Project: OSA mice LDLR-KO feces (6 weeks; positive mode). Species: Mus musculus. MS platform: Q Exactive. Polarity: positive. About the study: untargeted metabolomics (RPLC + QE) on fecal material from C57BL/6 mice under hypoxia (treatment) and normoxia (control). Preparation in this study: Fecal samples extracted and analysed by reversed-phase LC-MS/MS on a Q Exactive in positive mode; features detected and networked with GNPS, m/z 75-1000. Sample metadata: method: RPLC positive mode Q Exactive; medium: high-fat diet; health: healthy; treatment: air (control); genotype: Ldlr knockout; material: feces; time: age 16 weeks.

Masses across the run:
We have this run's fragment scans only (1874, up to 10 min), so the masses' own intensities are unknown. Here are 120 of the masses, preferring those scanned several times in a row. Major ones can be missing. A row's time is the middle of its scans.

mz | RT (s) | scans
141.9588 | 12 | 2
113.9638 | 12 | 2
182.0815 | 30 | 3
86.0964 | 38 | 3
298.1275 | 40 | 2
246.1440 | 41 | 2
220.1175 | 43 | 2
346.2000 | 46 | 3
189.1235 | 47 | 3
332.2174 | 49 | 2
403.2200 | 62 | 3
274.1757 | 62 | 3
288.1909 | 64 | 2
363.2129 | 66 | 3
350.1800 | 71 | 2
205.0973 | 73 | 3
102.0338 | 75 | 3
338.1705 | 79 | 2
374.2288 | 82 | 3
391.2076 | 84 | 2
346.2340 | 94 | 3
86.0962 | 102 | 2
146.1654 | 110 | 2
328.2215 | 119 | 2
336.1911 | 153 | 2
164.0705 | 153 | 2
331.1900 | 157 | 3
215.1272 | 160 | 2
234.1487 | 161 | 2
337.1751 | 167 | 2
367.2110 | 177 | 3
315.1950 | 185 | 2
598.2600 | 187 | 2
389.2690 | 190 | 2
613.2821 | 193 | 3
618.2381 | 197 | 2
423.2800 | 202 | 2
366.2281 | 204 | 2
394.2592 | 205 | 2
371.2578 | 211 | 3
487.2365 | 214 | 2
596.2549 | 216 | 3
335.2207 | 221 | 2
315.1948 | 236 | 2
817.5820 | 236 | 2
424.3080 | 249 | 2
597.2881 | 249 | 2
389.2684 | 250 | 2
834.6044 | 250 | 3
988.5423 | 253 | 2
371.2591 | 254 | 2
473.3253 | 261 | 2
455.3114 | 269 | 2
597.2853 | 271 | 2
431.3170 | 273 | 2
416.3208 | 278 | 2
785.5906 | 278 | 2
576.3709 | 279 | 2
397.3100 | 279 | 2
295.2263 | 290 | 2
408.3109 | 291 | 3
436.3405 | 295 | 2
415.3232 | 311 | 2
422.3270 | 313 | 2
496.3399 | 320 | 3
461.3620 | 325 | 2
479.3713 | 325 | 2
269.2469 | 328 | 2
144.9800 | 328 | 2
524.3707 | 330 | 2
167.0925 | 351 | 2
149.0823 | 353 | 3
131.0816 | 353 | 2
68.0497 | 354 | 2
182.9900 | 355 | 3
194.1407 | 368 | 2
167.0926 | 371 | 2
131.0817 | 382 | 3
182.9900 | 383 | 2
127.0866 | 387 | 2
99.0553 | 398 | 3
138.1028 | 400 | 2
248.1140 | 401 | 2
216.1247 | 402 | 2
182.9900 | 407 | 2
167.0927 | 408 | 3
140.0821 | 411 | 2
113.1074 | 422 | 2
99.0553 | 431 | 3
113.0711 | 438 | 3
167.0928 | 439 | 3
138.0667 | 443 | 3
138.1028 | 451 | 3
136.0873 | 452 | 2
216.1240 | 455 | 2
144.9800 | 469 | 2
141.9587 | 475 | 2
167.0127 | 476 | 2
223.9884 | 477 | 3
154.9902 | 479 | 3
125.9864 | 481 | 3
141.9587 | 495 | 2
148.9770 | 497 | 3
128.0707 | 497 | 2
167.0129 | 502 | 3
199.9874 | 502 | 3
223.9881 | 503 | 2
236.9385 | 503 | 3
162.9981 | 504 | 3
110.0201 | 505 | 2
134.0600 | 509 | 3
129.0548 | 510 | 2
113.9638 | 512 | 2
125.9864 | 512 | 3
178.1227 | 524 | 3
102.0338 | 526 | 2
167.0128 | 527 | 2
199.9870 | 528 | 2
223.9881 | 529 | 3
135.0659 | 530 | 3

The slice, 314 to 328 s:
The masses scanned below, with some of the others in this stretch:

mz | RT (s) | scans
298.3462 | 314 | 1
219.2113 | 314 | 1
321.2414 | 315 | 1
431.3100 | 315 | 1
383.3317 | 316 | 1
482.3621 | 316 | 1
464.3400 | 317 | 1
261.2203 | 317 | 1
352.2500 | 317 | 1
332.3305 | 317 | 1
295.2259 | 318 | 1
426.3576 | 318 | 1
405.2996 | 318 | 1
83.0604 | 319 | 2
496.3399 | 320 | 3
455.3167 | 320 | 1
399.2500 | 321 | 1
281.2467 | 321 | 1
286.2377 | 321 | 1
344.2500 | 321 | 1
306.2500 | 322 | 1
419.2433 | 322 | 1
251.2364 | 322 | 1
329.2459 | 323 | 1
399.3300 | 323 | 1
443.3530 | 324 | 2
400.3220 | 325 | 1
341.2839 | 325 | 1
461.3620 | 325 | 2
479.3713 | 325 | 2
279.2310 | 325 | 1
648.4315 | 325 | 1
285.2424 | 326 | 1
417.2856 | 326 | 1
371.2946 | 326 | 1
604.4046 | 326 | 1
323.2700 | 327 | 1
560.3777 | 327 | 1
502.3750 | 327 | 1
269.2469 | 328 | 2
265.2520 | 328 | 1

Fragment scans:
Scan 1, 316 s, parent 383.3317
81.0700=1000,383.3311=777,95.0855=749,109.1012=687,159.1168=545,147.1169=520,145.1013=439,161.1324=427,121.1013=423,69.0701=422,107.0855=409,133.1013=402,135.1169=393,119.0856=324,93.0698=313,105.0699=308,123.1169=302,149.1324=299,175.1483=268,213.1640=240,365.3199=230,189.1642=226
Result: Ion formula C27H43O+; adduct and structure open. (p = 0.99). Likely class: Steroids and steroid derivatives.
Structure candidates, most likely first: CC(C)=CCCC(C)=C1CCC2C3CC=C4CC(O)CCC4(C)C3CCC12C as [M+H]+ 6%; CC(C=CC1CC1C)C1CCC2C3CCC4=CC(O)CCC4(C)C3CCC12C as [M+H]+ 6%; CC(CCCC(C)C1CCC2C3CC=C4CC(O)CCC4(C)C3CCC12C)COO as [M+H-2H2O]+ 4%; CC(C)=CCC(O)C(C)C1CCC2C3CC=C4CC(O)CCC4(C)C3CCC12C as [M+H-H2O]+ 3%; other 81%
Peak assignments: 69.0701 = C5H9+; 81.0700 = C6H9+; 93.0698 = C7H9+; 95.0855 = C7H11+; 105.0699 = C8H9+; 107.0855 = C8H11+; 109.1012 = C8H13+; 119.0856 = C9H11+; 121.1013 = C9H13+; 123.1169 = C9H15+; 133.1013 = C10H13+; 135.1169 = C10H15+; 145.1013 = C11H13+; 147.1169 = C11H15+; 149.1324 = C11H17+; 159.1168 = C12H15+; 161.1324 = C12H17+; 175.1483 = C13H19+; 189.1642 = C14H21+; 213.1640 = C16H21+; 365.3199 = C27H41+ loss of H2O; 383.3311 = C27H43O+ (precursor)

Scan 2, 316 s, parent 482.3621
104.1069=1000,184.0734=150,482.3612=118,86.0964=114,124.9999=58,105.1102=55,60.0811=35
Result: LPC O-16:0, C24H52NO6P, [M+H]+ (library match).
Peak assignments: 60.0811 = C3H10N+; 86.0964 = C5H12N+; 104.1069 = C5H14NO+; 124.9999 = C2H6O4P+; 184.0734 = C5H15NO4P+; 482.3612 = C24H53NO6P+ (precursor)

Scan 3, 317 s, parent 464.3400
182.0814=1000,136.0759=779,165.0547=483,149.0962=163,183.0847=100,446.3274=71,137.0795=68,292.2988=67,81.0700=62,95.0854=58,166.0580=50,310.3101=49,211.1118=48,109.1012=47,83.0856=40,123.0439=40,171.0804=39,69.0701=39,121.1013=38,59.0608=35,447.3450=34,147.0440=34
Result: Ion C27H46NO5+, likely [M+H]+ of C27H45NO5; structure open. (p = 0.96). Likely class: Carboxylic acids and derivatives.
Structure candidates for C27H45NO5 [M+H]+, most likely first: CCCCCCC(O)CCCCCCCCCCC(=O)NC(Cc1ccc(O)cc1)C(=O)O (in silico) 6%; CCCCCCCCCCCCCCCC(O)CC(=O)NC(Cc1ccc(O)cc1)C(=O)O (in silico) 4%; other 90%
Peak assignments: 81.0700 = C6H9+; 83.0856 = C6H11+; 95.0854 = C7H11+; 109.1012 = C8H13+; 123.0439 = C7H7O2+; 136.0759 = C8H10NO+; 149.0962 = C10H13O+; 165.0547 = C9H9O3+; 182.0814 = C9H12NO3+; 211.1118 = C15H15O+; 292.2988 = C20H38N+; 310.3101 = C20H40NO+; 446.3274 = C27H44NO4+ loss of H2O

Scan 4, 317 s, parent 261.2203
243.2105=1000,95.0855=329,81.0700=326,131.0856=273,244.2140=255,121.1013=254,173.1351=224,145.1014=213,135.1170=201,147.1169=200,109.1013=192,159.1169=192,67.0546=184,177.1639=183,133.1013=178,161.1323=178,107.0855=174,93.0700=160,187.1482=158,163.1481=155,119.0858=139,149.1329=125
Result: FA 18:3, C18H30O2, [M+H-H2O]+ (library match).
Peak assignments: 67.0546 = C5H7+; 81.0700 = C6H9+; 93.0700 = C7H9+; 95.0855 = C7H11+; 107.0855 = C8H11+; 109.1013 = C8H13+; 119.0858 = C9H11+; 121.1013 = C9H13+; 131.0856 = C10H11+; 133.1013 = C10H13+; 135.1170 = C10H15+; 145.1014 = C11H13+; 147.1169 = C11H15+; 149.1329 = C11H17+; 159.1169 = C12H15+; 161.1323 = C12H17+; 163.1481 = C12H19+ loss of C6H10O; 177.1639 = C13H21+ loss of C5H8O; 187.1482 = C14H19+ loss of C4H10O; 243.2105 = C18H27+ loss of H2O

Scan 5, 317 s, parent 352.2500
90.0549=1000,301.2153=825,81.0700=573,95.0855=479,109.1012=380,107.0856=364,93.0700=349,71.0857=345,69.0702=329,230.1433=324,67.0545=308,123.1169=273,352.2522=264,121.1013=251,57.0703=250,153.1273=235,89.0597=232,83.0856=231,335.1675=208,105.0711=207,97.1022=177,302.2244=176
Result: Ion formula probably C20H34NO4+. (p = 0.78).
Peak assignments: 57.0703 = C4H9+; 67.0545 = C5H7+; 69.0702 = C5H9+; 71.0857 = C5H11+; 81.0700 = C6H9+; 83.0856 = C6H11+; 90.0549 = C3H8NO2+; 93.0700 = C7H9+; 95.0855 = C7H11+; 97.1022 = C7H13+; 105.0711 = C8H9+; 107.0856 = C8H11+; 109.1012 = C8H13+; 121.1013 = C9H13+; 123.1169 = C9H15+; 153.1273 = C10H17O+; 352.2522 = C20H34NO4+ (precursor)

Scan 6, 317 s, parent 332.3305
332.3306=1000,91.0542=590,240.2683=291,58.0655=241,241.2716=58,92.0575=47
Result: Benzyl-dimethyl-tetradecylammonium, CCCCCCCCCCCCCC[N+](C)(C)Cc1ccccc1 or a close isomer (C23H42N, [M]+). (p = 0.97). Likely class: Benzene and substituted derivatives.
Peak assignments: 58.0655 = C3H8N+; 91.0542 = C7H7+; 240.2683 = C16H34N+ loss of C7H8; 332.3306 = C23H42N+ (precursor)

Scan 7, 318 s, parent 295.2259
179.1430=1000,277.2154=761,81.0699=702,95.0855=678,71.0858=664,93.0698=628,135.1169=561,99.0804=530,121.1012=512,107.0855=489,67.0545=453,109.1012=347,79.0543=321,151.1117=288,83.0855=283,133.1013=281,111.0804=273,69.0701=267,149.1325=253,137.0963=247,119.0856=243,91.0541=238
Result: Ion C18H31O3+, likely [M+H]+ of C18H30O3; structure open. (p = 0.89).
Peak assignments: 67.0545 = C5H7+; 69.0701 = C5H9+; 71.0858 = C5H11+; 79.0543 = C6H7+; 81.0699 = C6H9+; 83.0855 = C6H11+; 91.0541 = C7H7+; 93.0698 = C7H9+; 95.0855 = C7H11+; 99.0804 = C6H11O+; 107.0855 = C8H11+; 109.1012 = C8H13+; 111.0804 = C7H11O+; 119.0856 = C9H11+; 121.1012 = C9H13+; 133.1013 = C10H13+; 135.1169 = C10H15+; 137.0963 = C9H13O+; 149.1325 = C11H17+; 151.1117 = C10H15O+; 179.1430 = C12H19O+; 277.2154 = C18H29O2+ loss of H2O

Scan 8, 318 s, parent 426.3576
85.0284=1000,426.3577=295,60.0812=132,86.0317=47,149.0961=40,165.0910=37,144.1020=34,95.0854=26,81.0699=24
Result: Ion formula C25H48NO4+; adduct and structure open. (p = 1.00). Likely class: Fatty Acyls.
Peak assignments: 60.0812 = C3H10N+; 85.0284 = C4H5O2+; 426.3577 = C25H48NO4+ (precursor)

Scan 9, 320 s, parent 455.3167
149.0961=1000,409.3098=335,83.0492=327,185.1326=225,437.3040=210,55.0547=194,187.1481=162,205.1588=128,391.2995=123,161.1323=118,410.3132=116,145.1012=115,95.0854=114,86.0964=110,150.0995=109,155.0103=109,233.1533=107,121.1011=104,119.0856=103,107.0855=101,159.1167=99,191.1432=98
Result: Mass differences fit CH2O2 to 409.3098, CH2O2 + H2O to 391.2995. Small ions: 161.1323 C12H17+, 159.1167 C12H15+, 145.1012 C11H13+, 121.1011 C9H13+, 119.0856 C9H11+, 107.0855 C8H11+, 95.0854 C7H11+, 86.0964 C5H12N+, 55.0547 C4H7+. No formula scored well. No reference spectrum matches.

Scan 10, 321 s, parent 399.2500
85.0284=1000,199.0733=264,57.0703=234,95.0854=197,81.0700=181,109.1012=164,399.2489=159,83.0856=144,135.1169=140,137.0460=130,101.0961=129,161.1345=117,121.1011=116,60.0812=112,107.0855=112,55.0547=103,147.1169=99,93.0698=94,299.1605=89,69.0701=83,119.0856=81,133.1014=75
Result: [M+H]+ of C18H39O7P, probably Tri(butoxyethyl)phosphate, CCCCOCCOP(=O)(OCCOCCCC)OCCOCCCC. (p = 0.85).
Structure candidates for C18H39O7P [M+H]+, most likely first: Tri(butoxyethyl)phosphate, CCCCOCCOP(=O)(OCCOCCCC)OCCOCCCC 85%; other 15%
Peak assignments: 55.0547 = C4H7+; 57.0703 = C4H9+ (*CCCC); 69.0701 = C5H9+; 81.0700 = C6H9+; 83.0856 = C6H11+; 85.0284 = C4H5O2+; 93.0698 = C7H9+; 95.0854 = C7H11+; 101.0961 = C6H13O+ (*CCOCCCC); 107.0855 = C8H11+; 109.1012 = C8H13+; 119.0856 = C9H11+; 121.1011 = C9H13+; 133.1014 = C10H13+; 135.1169 = C10H15+; 147.1169 = C11H15+; 199.0733 = C6H16O5P+; 299.1605 = C12H28O6P+ (*OP(=O)(OCCOCCCC)OCCOCCCC); 399.2489 = C18H40O7P+ (precursor)

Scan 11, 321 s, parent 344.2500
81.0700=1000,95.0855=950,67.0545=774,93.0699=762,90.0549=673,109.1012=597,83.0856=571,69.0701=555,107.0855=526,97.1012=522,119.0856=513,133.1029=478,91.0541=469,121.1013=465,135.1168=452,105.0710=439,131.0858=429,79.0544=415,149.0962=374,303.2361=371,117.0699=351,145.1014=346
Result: Small ions: 135.1168 C10H15+, 131.0858 C10H11+, 121.1013 C9H13+, 119.0856 C9H11+, 117.0699 C9H9+, 109.1012 C8H13+, 107.0855 C8H11+, 105.0710 C8H9+, 97.1012 C7H13+, 95.0855 C7H11+, 93.0699 C7H9+, 91.0541 C7H7+, 90.0549 C3H8NO2+, 83.0856 C6H11+, 81.0700 C6H9+, 79.0544 C6H7+, 69.0701 C5H9+, 67.0545 C5H7+. Possible markers: 91.0541 (benzyl or tropylium). No formula scored well. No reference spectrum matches.

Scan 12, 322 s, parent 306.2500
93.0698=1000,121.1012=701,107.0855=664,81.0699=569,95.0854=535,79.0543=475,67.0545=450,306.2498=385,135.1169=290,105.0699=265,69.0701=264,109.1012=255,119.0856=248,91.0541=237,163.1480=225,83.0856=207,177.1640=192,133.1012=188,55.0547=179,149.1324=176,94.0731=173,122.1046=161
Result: Small ions: 109.1012 C8H13+, 105.0699 C8H9+, 95.0854 C7H11+, 93.0698 C7H9+, 91.0541 C7H7+, 83.0856 C6H11+, 81.0699 C6H9+, 79.0543 C6H7+, 69.0701 C5H9+, 67.0545 C5H7+, 55.0547 C4H7+. Possible markers: 91.0541 (benzyl or tropylium). No formula scored well. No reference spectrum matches.

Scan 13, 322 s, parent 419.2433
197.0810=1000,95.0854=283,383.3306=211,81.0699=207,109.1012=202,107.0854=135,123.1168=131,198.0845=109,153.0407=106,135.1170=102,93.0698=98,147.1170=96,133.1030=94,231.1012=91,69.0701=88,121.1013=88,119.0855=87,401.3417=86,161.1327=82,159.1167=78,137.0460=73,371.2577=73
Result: Ion C24H35O6+, likely [M+H]+ of C24H34O6; structure open. (p = 0.73). Likely class: Prenol lipids.
Peak assignments: 69.0701 = C5H9+; 81.0699 = C6H9+; 93.0698 = C7H9+; 95.0854 = C7H11+; 107.0854 = C8H11+; 109.1012 = C8H13+; 119.0855 = C9H11+; 121.1013 = C9H13+; 123.1168 = C9H15+; 135.1170 = C10H15+; 147.1170 = C11H15+; 159.1167 = C12H15+; 161.1327 = C12H17+; 197.0810 = C10H13O4+; 231.1012 = C14H15O3+

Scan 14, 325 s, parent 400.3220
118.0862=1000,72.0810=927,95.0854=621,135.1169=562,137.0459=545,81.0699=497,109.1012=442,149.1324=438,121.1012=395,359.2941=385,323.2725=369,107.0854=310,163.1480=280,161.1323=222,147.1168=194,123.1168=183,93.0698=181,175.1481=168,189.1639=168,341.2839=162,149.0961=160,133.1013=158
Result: Ion formula probably C26H42NO2+. (p = 0.58).
Peak assignments: 72.0810 = C4H10N+; 81.0699 = C6H9+; 93.0698 = C7H9+; 95.0854 = C7H11+; 107.0854 = C8H11+; 109.1012 = C8H13+; 118.0862 = C5H12NO2+; 121.1012 = C9H13+; 123.1168 = C9H15+; 133.1013 = C10H13+; 135.1169 = C10H15+; 147.1168 = C11H15+; 149.0961 = C10H13O+; 149.1324 = C11H17+; 161.1323 = C12H17+; 163.1480 = C12H19+; 175.1481 = C13H19+; 189.1639 = C14H21+; 323.2725 = C24H35+ loss of C2H7NO2; 341.2839 = C24H37O+ loss of C2H5NO; 359.2941 = C24H39O2+ loss of C2H3N

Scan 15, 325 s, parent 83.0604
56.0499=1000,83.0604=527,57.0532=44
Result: Ion C4H7N2+, likely [M+H]+ of C4H6N2; structure open. (p = 0.83).
Structure candidates for C4H6N2 [M+H]+, most likely first: Fomepizole, Cc1cn[nH]c1 29%; 4-methylimidazole, Cc1cnc[nH]1 8%; 1-Methylimidazole, Cn1ccnc1 8%; 2-Methylimidazole, Cc1ncc[nH]1 4%; other 51%
Peak assignments: 56.0499 = C3H6N+ loss of HCN; 83.0604 = C4H7N2+ (precursor)

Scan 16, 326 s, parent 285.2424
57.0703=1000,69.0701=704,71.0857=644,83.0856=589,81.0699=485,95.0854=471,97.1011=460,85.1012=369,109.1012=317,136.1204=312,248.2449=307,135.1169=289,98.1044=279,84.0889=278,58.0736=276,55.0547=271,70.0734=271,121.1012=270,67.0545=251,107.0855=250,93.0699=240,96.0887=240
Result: Ion formula probably C17H33O3+. This scan alone may not settle the call. (p = 0.90).
Peak assignments: 55.0547 = C4H7+; 57.0703 = C4H9+; 67.0545 = C5H7+; 69.0701 = C5H9+; 71.0857 = C5H11+; 81.0699 = C6H9+; 83.0856 = C6H11+; 85.1012 = C6H13+; 93.0699 = C7H9+; 95.0854 = C7H11+; 97.1011 = C7H13+; 107.0855 = C8H11+; 109.1012 = C8H13+; 121.1012 = C9H13+; 135.1169 = C10H15+

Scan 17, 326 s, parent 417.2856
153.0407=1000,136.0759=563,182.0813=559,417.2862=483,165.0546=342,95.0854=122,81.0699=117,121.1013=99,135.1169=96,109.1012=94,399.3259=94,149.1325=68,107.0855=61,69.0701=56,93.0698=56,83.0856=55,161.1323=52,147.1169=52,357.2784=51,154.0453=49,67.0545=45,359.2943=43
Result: Small ions: 161.1323 C12H17+, 149.1325 C11H17+, 147.1169 C11H15+, 135.1169 C10H15+, 121.1013 C9H13+, 109.1012 C8H13+, 107.0855 C8H11+, 95.0854 C7H11+, 93.0698 C7H9+, 83.0856 C6H11+, 81.0699 C6H9+, 69.0701 C5H9+. Formula candidates: C23H37N4O3+ 0.12. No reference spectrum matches.

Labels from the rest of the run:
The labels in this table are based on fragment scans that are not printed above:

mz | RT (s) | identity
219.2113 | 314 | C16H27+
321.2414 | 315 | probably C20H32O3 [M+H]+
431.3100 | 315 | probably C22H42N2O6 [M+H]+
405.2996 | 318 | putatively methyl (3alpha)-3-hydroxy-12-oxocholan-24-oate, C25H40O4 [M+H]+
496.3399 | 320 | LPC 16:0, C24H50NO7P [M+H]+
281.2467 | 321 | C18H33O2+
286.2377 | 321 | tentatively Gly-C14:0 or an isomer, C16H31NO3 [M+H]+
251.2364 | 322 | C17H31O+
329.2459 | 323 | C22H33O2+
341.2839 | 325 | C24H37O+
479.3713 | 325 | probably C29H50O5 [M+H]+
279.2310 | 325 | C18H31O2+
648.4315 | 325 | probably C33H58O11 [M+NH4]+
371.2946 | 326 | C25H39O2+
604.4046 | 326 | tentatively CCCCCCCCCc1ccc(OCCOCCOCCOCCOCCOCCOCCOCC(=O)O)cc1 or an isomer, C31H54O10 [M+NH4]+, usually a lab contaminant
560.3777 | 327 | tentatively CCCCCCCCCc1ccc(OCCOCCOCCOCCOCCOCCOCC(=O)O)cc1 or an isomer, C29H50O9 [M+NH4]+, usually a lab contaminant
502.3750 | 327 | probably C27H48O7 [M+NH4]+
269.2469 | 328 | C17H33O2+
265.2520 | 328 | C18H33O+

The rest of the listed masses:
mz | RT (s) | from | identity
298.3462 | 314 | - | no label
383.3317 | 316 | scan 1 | C27H43O+
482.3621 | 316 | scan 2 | putatively LPC O-16:0, C24H52NO6P [M+H]+
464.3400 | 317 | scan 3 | probably C27H45NO5 [M+H]+
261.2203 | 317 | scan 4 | putatively FA 18:3, C18H30O2 [M+H-H2O]+
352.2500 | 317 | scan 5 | tentatively C20H34NO4+
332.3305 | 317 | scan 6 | Benzyl-dimethyl-tetradecylammonium or an isomer, C23H42N [M]+, usually a lab contaminant
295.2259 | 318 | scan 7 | probably C18H30O3 [M+H]+
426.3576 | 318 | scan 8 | C25H48NO4+
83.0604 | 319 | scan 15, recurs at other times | probably C4H6N2 [M+H]+ (perhaps background, or a peak's tail)
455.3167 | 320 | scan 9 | no label
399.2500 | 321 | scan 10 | likely Tri(butoxyethyl)phosphate, C18H39O7P [M+H]+, usually a lab contaminant
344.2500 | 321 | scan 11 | no label
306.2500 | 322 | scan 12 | no label
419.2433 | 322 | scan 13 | probably C24H34O6 [M+H]+
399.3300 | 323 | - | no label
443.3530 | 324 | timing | probably [M+H-2H2O]+ of the molecule that gives 479.3713 (C29H50O5)
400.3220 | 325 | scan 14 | tentatively C26H42NO2+
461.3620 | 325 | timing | probably [M+H-H2O]+ of the molecule that gives 479.3713 (C29H50O5)
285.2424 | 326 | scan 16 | tentatively C17H33O3+
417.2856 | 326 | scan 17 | no label
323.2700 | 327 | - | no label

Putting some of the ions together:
- At 325 s, 3 masses probably come from one molecule, C29H50O5: 479.3713 [M+H]+, 461.3620 [M+H-H2O]+ and 443.3530 [M+H-2H2O]+.